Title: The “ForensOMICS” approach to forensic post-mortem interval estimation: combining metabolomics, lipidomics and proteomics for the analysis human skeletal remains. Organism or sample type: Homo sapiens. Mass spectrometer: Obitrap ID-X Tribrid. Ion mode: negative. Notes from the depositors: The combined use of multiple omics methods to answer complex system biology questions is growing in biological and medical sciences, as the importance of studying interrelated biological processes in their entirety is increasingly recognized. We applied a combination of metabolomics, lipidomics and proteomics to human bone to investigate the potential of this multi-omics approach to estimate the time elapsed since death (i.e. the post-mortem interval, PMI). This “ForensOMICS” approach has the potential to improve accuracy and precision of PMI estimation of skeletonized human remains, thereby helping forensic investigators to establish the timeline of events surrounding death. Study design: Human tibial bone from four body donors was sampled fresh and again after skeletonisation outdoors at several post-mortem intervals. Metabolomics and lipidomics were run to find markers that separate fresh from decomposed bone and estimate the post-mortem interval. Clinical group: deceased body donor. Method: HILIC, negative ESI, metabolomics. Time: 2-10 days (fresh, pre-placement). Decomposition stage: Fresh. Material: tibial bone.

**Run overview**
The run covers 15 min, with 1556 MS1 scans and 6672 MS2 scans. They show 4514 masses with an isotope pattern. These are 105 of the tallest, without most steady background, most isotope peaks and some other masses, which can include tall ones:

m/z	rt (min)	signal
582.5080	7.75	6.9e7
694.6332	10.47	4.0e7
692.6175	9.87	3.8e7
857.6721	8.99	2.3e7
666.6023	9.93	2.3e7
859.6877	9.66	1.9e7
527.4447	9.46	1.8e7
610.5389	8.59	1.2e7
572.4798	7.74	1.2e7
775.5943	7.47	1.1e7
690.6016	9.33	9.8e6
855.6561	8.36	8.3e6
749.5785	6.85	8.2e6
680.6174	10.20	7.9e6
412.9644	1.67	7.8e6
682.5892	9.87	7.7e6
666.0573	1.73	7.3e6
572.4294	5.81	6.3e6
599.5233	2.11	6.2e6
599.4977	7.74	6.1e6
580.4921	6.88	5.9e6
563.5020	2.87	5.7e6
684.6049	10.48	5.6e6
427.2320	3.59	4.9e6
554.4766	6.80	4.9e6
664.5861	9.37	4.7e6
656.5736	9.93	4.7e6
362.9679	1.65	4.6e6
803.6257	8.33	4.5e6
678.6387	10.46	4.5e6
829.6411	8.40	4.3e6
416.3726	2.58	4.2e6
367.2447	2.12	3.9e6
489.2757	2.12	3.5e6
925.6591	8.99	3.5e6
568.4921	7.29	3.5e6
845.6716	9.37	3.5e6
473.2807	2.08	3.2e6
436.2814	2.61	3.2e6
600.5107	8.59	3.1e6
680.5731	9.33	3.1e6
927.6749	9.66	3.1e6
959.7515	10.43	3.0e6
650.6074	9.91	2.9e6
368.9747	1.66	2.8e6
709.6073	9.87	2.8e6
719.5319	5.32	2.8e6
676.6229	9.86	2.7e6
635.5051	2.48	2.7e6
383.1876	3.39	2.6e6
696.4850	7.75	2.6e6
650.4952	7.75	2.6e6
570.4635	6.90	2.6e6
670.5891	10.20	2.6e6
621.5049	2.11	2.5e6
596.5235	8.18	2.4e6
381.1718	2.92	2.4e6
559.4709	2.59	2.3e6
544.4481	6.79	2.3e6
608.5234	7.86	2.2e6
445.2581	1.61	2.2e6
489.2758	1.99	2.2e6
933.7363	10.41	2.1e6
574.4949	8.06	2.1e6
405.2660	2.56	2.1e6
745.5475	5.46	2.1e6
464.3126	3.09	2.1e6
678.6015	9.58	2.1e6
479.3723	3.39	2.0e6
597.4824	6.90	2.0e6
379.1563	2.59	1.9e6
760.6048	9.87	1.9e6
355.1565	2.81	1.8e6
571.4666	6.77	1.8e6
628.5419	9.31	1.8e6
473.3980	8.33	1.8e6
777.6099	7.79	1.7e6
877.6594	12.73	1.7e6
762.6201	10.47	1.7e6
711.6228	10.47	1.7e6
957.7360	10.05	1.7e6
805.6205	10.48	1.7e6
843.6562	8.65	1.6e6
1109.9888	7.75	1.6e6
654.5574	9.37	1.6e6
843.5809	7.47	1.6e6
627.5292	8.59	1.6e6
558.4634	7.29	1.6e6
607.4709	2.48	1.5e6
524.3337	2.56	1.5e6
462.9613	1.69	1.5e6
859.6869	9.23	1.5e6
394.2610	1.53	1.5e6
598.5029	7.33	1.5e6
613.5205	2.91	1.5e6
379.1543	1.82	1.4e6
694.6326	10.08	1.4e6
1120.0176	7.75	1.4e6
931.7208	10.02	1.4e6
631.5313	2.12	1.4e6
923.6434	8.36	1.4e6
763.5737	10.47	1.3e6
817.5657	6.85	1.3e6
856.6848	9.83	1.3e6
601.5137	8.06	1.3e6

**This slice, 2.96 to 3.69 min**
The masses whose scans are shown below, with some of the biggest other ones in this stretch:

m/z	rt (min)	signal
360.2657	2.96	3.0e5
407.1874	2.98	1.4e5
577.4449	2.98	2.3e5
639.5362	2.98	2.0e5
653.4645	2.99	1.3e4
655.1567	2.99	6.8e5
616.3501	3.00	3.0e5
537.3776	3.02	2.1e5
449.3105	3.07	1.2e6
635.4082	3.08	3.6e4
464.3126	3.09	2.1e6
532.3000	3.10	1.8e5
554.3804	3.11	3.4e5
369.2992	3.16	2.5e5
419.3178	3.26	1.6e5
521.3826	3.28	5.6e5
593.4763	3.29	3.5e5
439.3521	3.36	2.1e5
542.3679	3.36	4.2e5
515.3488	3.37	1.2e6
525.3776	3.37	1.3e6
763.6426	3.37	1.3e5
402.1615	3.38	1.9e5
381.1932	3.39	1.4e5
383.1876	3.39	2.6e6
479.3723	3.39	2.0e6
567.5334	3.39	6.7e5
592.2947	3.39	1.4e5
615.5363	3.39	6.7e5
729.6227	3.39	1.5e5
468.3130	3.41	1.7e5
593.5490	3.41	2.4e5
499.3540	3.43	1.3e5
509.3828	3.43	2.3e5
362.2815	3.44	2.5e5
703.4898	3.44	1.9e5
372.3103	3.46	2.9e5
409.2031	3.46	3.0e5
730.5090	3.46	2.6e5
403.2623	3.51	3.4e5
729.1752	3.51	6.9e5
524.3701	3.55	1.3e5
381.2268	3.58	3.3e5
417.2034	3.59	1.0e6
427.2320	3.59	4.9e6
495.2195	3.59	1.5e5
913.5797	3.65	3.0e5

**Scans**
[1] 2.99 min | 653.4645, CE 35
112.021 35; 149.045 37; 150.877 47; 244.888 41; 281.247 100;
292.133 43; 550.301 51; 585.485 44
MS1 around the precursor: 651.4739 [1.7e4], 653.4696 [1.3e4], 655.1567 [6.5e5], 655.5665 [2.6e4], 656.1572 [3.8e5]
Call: Composition C37H65O9-; not identified further. This scan alone may not settle the call. Much of the strong signal is not assigned to this ion.

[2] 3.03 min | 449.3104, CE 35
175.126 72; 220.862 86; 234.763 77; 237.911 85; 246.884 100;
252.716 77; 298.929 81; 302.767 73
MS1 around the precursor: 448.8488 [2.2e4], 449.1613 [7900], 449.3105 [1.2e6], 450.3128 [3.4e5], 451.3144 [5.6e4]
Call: Composition C27H45O3S-; not identified further. Another ion of the same compound would help confirm this. Much of the strong signal is not assigned to this ion.

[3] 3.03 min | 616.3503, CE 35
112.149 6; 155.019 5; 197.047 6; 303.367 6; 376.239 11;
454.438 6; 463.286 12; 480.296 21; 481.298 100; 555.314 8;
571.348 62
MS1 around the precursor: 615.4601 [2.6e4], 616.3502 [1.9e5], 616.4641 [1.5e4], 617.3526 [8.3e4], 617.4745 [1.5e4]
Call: Ranked ion formulas (unconfirmed): C34H50NO9-, score 0.14.

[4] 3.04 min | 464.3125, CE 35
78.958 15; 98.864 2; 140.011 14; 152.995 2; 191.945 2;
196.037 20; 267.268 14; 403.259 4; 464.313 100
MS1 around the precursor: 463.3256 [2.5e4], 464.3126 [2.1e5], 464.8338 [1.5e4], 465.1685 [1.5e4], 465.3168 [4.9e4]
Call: Composition C23H47NO6P-; not identified further. Estimated probability 1.00. Class: Glycerophospholipids.
Assigned peaks:
  78.958 = O3P-
  140.011 = C2H7NO4P-
  152.995 = C3H6O5P-
  196.037 = C5H11NO5P-
  267.268 = C18H35O-
  403.259 = C21H40O5P-
  464.313 = precursor

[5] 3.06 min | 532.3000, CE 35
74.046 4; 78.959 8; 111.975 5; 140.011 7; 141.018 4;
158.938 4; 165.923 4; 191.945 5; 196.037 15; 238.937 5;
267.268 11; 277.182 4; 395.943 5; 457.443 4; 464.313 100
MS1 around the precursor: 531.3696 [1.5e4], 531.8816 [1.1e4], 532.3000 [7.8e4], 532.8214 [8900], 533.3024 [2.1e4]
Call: Tentatively the lipid LPE O-18:1 (C23H48NO6P, [M-H+HCOONa]-). Another ion of the same compound would help confirm this. Estimated probability 0.58.
Assigned peaks:
  78.959 = O3P-
  141.018 = C6H5O4-
  267.268 = C18H35O-

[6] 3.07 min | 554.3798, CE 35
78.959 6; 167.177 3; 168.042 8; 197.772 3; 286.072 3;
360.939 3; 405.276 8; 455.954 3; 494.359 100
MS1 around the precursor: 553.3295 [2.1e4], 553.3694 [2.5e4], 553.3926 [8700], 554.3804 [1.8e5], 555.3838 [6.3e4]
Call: Tentatively the lipid LPC O-18:0 (C26H56NO6P, [M+HCOO]-). Estimated probability 0.61.
Assigned peaks:
  78.959 = O3P-
  168.042 = C4H11NO4P-
  405.276 = C21H42O5P-
  494.359 = C25H53NO6P-

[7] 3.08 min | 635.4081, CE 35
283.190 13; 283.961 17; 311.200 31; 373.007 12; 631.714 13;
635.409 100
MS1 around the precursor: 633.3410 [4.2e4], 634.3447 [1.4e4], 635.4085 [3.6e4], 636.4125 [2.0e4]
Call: [M-H]- of C43H56O4; a weak lead is CC(C)(C)c1ccc(O)c(Cc2cc(C(C)(C)C)cc(Cc3cc(C(C)(C)C)cc(Cc4cc(C(C)(C)C)ccc4O)c3O)c2O)c1 or something close to it. Estimated probability 0.50. Class: Benzene and substituted derivatives. This scan alone may not settle the call.
Possible structures for C43H56O4 [M-H]- (probability):
  0.33 CC(C)(C)c1ccc(O)c(Cc2cc(C(C)(C)C)cc(Cc3cc(C(C)(C)C)cc(Cc4cc(C(C)(C)C)ccc4O)c3O)c2O)c1
  0.06 CC(C)(C)c1cc(Cc2ccc(O)c(C(C)(C)C)c2)c(O)c(Cc2cc(C(C)(C)C)cc(Cc3ccc(O)c(C(C)(C)C)c3)c2O)c1
  0.03 CC(C)(C)c1cc(Cc2cc(Cc3cc(Cc4ccc(O)c(C(C)(C)C)c4)cc(C(C)(C)C)c3O)c(O)c(C(C)(C)C)c2)ccc1O
  0.58 something else
Assigned peaks:
  283.190 = C16H27O4-
  311.200 = C21H27O2-
  635.409 = precursor

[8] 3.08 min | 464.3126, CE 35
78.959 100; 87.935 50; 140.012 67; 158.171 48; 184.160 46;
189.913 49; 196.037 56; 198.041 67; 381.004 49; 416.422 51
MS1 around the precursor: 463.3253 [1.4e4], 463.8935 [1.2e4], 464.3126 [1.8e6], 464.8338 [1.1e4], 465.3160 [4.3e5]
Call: Elutes with scan 5, and the two masses fit one molecule, C23H48NO6P, as [M-H+HCOONa]- there and [M-H]- here. So this ion is probably C23H47NO6P-.

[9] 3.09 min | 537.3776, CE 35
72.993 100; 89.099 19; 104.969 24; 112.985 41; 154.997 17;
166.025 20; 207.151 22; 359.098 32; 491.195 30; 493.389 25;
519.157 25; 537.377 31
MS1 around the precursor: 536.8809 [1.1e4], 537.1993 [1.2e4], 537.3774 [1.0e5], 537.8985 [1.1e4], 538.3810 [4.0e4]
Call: Precursor loses CO2 to 493.389.

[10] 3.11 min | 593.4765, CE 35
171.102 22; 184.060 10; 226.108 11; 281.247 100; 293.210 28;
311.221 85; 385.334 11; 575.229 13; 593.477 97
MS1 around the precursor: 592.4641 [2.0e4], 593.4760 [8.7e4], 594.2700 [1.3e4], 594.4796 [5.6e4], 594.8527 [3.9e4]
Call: Composition C36H65O6-; not identified further. Estimated probability 1.00. Class: Fatty Acyls.
Assigned peaks:
  171.102 = C9H15O3-
  281.247 = C18H33O2-
  293.210 = C18H29O3-
  311.221 = C18H31O4-
  385.334 = C23H45O4-
  593.477 = precursor

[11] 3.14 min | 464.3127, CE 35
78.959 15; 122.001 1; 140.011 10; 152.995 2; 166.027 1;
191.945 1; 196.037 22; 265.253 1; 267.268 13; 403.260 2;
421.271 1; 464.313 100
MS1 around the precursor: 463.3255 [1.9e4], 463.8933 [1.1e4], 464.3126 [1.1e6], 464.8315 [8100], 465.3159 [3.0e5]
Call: Elutes with scan 5, and the two masses fit one molecule, C23H48NO6P, as [M-H+HCOONa]- there and [M-H]- here. That would make the ion C23H47NO6P-.
Assigned peaks:
  78.959 = O3P-
  122.001 = C2H5NO3P-
  140.011 = C2H7NO4P-
  152.995 = C3H6O5P-
  196.037 = C5H11NO5P-
  267.268 = C18H35O-
  403.260 = C21H40O5P-
  464.313 = precursor

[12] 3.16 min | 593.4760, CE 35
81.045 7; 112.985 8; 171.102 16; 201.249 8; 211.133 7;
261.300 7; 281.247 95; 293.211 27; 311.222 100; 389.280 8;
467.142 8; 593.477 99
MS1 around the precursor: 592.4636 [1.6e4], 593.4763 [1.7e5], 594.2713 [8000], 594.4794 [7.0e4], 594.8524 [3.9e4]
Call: Composition C36H65O6-; not identified further. Estimated probability 1.00.
Assigned peaks:
  171.102 = C9H15O3-
  211.133 = C12H19O3-
  281.247 = C18H33O2-
  293.211 = C18H29O3-
  311.222 = C18H31O4-
  593.477 = precursor

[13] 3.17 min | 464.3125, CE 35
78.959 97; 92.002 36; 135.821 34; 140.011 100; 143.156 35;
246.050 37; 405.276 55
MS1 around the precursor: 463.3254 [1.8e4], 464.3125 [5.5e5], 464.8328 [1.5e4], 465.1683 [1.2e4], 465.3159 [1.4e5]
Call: Elutes with scan 5, and together they fit one molecule, C23H48NO6P, as [M-H+HCOONa]- there and [M-H]- here. That would make the ion C23H47NO6P-.
Assigned peaks:
  78.959 = O3P-
  140.011 = C2H7NO4P-
  405.276 = C21H42O5P-

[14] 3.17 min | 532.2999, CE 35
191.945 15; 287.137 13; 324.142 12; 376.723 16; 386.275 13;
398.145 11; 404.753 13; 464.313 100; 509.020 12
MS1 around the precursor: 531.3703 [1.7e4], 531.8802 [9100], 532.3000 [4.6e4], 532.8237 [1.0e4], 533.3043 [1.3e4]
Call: Tentatively the lipid LPE O-18:1 (C23H48NO6P, [M-H+HCOONa]-). Another ion of the same compound would help confirm this. Estimated probability 0.58.
Assigned peaks:
  287.137 = C12H25NaO4P-

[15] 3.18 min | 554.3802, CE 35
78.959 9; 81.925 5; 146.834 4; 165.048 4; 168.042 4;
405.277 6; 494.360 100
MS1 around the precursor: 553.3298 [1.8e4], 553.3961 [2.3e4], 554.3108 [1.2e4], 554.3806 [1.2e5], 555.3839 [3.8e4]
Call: Tentatively the lipid LPC O-18:0 (C26H56NO6P, [M+HCOO]-). Estimated probability 0.61.
Assigned peaks:
  78.959 = O3P-
  168.042 = C4H11NO4P-
  405.277 = C21H42O5P-
  494.360 = C25H53NO6P-

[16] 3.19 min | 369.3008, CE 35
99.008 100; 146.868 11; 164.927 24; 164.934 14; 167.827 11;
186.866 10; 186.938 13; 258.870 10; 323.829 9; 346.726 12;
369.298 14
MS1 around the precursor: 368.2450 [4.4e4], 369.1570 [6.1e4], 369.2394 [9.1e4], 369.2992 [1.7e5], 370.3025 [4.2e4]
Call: C22H41O4-; most likely C22H42O4 as [M-H]-. No structure assigned. This scan alone may not settle the call. Estimated probability 0.82. The spectrum may be mixed.
Possible structures for C22H42O4 [M-H]- (probability):
  0.32 4-octadecoxy-4-oxobutanoic acid, CCCCCCCCCCCCCCCCCCOC(=O)CCC(=O)O
  0.13 4-(16-methylheptadecoxy)-4-oxobutanoic acid, CC(C)CCCCCCCCCCCCCCCOC(=O)CCC(=O)O
  0.55 something else
Assigned peaks:
  99.008 = C4H3O3-
  369.298 = precursor

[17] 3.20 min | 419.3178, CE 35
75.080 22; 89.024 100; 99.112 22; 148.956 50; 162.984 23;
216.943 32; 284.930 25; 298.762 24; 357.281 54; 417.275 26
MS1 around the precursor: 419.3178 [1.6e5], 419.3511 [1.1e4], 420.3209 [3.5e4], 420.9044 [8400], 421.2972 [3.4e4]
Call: No annotation.

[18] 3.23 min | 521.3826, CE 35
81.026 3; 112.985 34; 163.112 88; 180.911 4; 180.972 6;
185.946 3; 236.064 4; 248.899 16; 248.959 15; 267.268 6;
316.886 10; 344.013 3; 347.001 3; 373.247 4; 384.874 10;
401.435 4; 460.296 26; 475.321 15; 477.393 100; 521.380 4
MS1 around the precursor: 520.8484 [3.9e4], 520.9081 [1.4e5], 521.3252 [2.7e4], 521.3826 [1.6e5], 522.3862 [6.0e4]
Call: Best ion formula, uncertain: C31H53O6-. Estimated probability 0.67. The spectrum may be mixed.
Assigned peaks:
  163.112 = C11H15O-
  267.268 = C18H35O-
  477.393 = C30H53O4-
  521.380 = precursor

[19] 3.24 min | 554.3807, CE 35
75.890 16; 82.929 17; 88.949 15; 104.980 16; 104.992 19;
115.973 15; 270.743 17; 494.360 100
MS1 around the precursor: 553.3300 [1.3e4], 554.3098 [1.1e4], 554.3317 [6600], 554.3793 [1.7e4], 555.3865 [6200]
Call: Composition C27H57NO8P-; not identified further. This scan alone may not settle the call. Much of the strong signal is not assigned to this ion. The spectrum may be mixed.

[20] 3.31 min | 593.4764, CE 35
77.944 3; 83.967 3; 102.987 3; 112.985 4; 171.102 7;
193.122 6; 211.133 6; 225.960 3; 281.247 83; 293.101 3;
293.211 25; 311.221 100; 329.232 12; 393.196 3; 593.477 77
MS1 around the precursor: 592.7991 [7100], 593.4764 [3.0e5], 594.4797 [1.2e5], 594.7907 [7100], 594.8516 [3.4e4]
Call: Composition C36H65O6-; not identified further. Estimated probability 1.00. Class: Fatty Acyls.
Assigned peaks:
  171.102 = C9H15O3-
  193.122 = C12H17O2-
  211.133 = C12H19O3-
  281.247 = C18H33O2-
  293.211 = C18H29O3-
  311.221 = C18H31O4-
  329.232 = C18H33O5-
  593.477 = precursor

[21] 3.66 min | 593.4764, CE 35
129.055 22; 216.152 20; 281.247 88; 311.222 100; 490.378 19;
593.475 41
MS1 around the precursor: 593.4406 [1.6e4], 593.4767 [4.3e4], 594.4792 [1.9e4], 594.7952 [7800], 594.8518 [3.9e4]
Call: Composition C36H65O6-; not identified further. Estimated probability 0.94.
Assigned peaks:
  129.055 = C6H9O3-
  281.247 = C18H33O2-
  311.222 = C18H31O4-
  593.475 = precursor

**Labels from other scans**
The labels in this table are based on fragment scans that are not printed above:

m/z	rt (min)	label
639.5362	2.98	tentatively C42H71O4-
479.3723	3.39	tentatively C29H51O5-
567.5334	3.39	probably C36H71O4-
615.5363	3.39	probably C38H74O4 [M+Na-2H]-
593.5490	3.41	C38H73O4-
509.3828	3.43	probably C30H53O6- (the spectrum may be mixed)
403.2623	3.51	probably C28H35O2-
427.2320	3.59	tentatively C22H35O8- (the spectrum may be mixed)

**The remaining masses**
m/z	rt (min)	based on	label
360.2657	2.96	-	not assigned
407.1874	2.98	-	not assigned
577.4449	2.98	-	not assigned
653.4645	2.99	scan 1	probably C37H65O9- (the spectrum may be mixed)
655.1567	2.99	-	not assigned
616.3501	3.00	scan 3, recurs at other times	not assigned (perhaps background, or a peak's tail)
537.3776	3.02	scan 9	not assigned
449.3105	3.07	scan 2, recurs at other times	probably C27H45O3S- (the spectrum may be mixed) (perhaps background, or a peak's tail)
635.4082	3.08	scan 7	tentatively CC(C)(C)c1ccc(O)c(Cc2cc(C(C)(C)C)cc(Cc3cc(C(C)(C)C)cc(Cc4cc(C(C)(C)C)ccc4O)c3O)c2O)c1 or an isomer, C43H56O4 [M-H]-, usually a lab contaminant
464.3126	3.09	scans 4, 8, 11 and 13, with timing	probably [M-H]- of the molecule that gives 532.3000 (tentatively LPE O-18:1)
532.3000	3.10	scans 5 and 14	tentatively LPE O-18:1, C23H48NO6P [M-H+HCOONa]-
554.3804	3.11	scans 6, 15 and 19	tentatively LPC O-18:0, C26H56NO6P [M+HCOO]-
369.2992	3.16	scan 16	probably C22H42O4 [M-H]- (the spectrum may be mixed)
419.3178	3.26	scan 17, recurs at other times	not assigned (perhaps background, or a peak's tail)
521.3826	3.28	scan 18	tentatively C31H53O6- (the spectrum may be mixed)
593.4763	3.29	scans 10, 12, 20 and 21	C36H65O6-
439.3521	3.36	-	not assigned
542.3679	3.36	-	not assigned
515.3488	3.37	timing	probably [M+Cl]- of the molecule that gives 479.3723 (tentatively C29H52O5)
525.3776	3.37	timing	probably [M+HCOO]- of the molecule that gives 479.3723 (tentatively C29H52O5)
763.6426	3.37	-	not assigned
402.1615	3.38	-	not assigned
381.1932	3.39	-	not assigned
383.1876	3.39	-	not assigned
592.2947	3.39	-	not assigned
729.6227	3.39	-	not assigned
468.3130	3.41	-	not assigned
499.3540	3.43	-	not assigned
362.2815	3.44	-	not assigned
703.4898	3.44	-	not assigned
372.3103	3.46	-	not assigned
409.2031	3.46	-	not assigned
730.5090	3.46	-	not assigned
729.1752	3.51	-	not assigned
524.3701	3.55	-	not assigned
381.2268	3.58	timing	probably [M-H]- of the molecule that gives 427.2320 (tentatively C21H34O6)
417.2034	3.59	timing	probably [M+Cl]- of the molecule that gives 427.2320 (tentatively C21H34O6)
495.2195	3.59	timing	probably [M+HCOO+HCOONa]- of the molecule that gives 427.2320 (tentatively C21H34O6)
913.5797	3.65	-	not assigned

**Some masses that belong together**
- At 3.10 min, 2 masses probably come from one molecule, tentatively LPE O-18:1 (C23H48NO6P): 532.3000 [M-H+HCOONa]- and 464.3126 [M-H]-.
- At 3.39 min, 3 masses probably come from one molecule, C29H52O5: 479.3723 [M-H]-, 525.3776 [M+HCOO]- and 515.3488 [M+Cl]-.
- At 3.59 min, 4 masses probably come from one molecule, C21H34O6: 427.2320 [M+HCOO]-, 381.2268 [M-H]-, 417.2034 [M+Cl]- and 495.2195 [M+HCOO+HCOONa]-.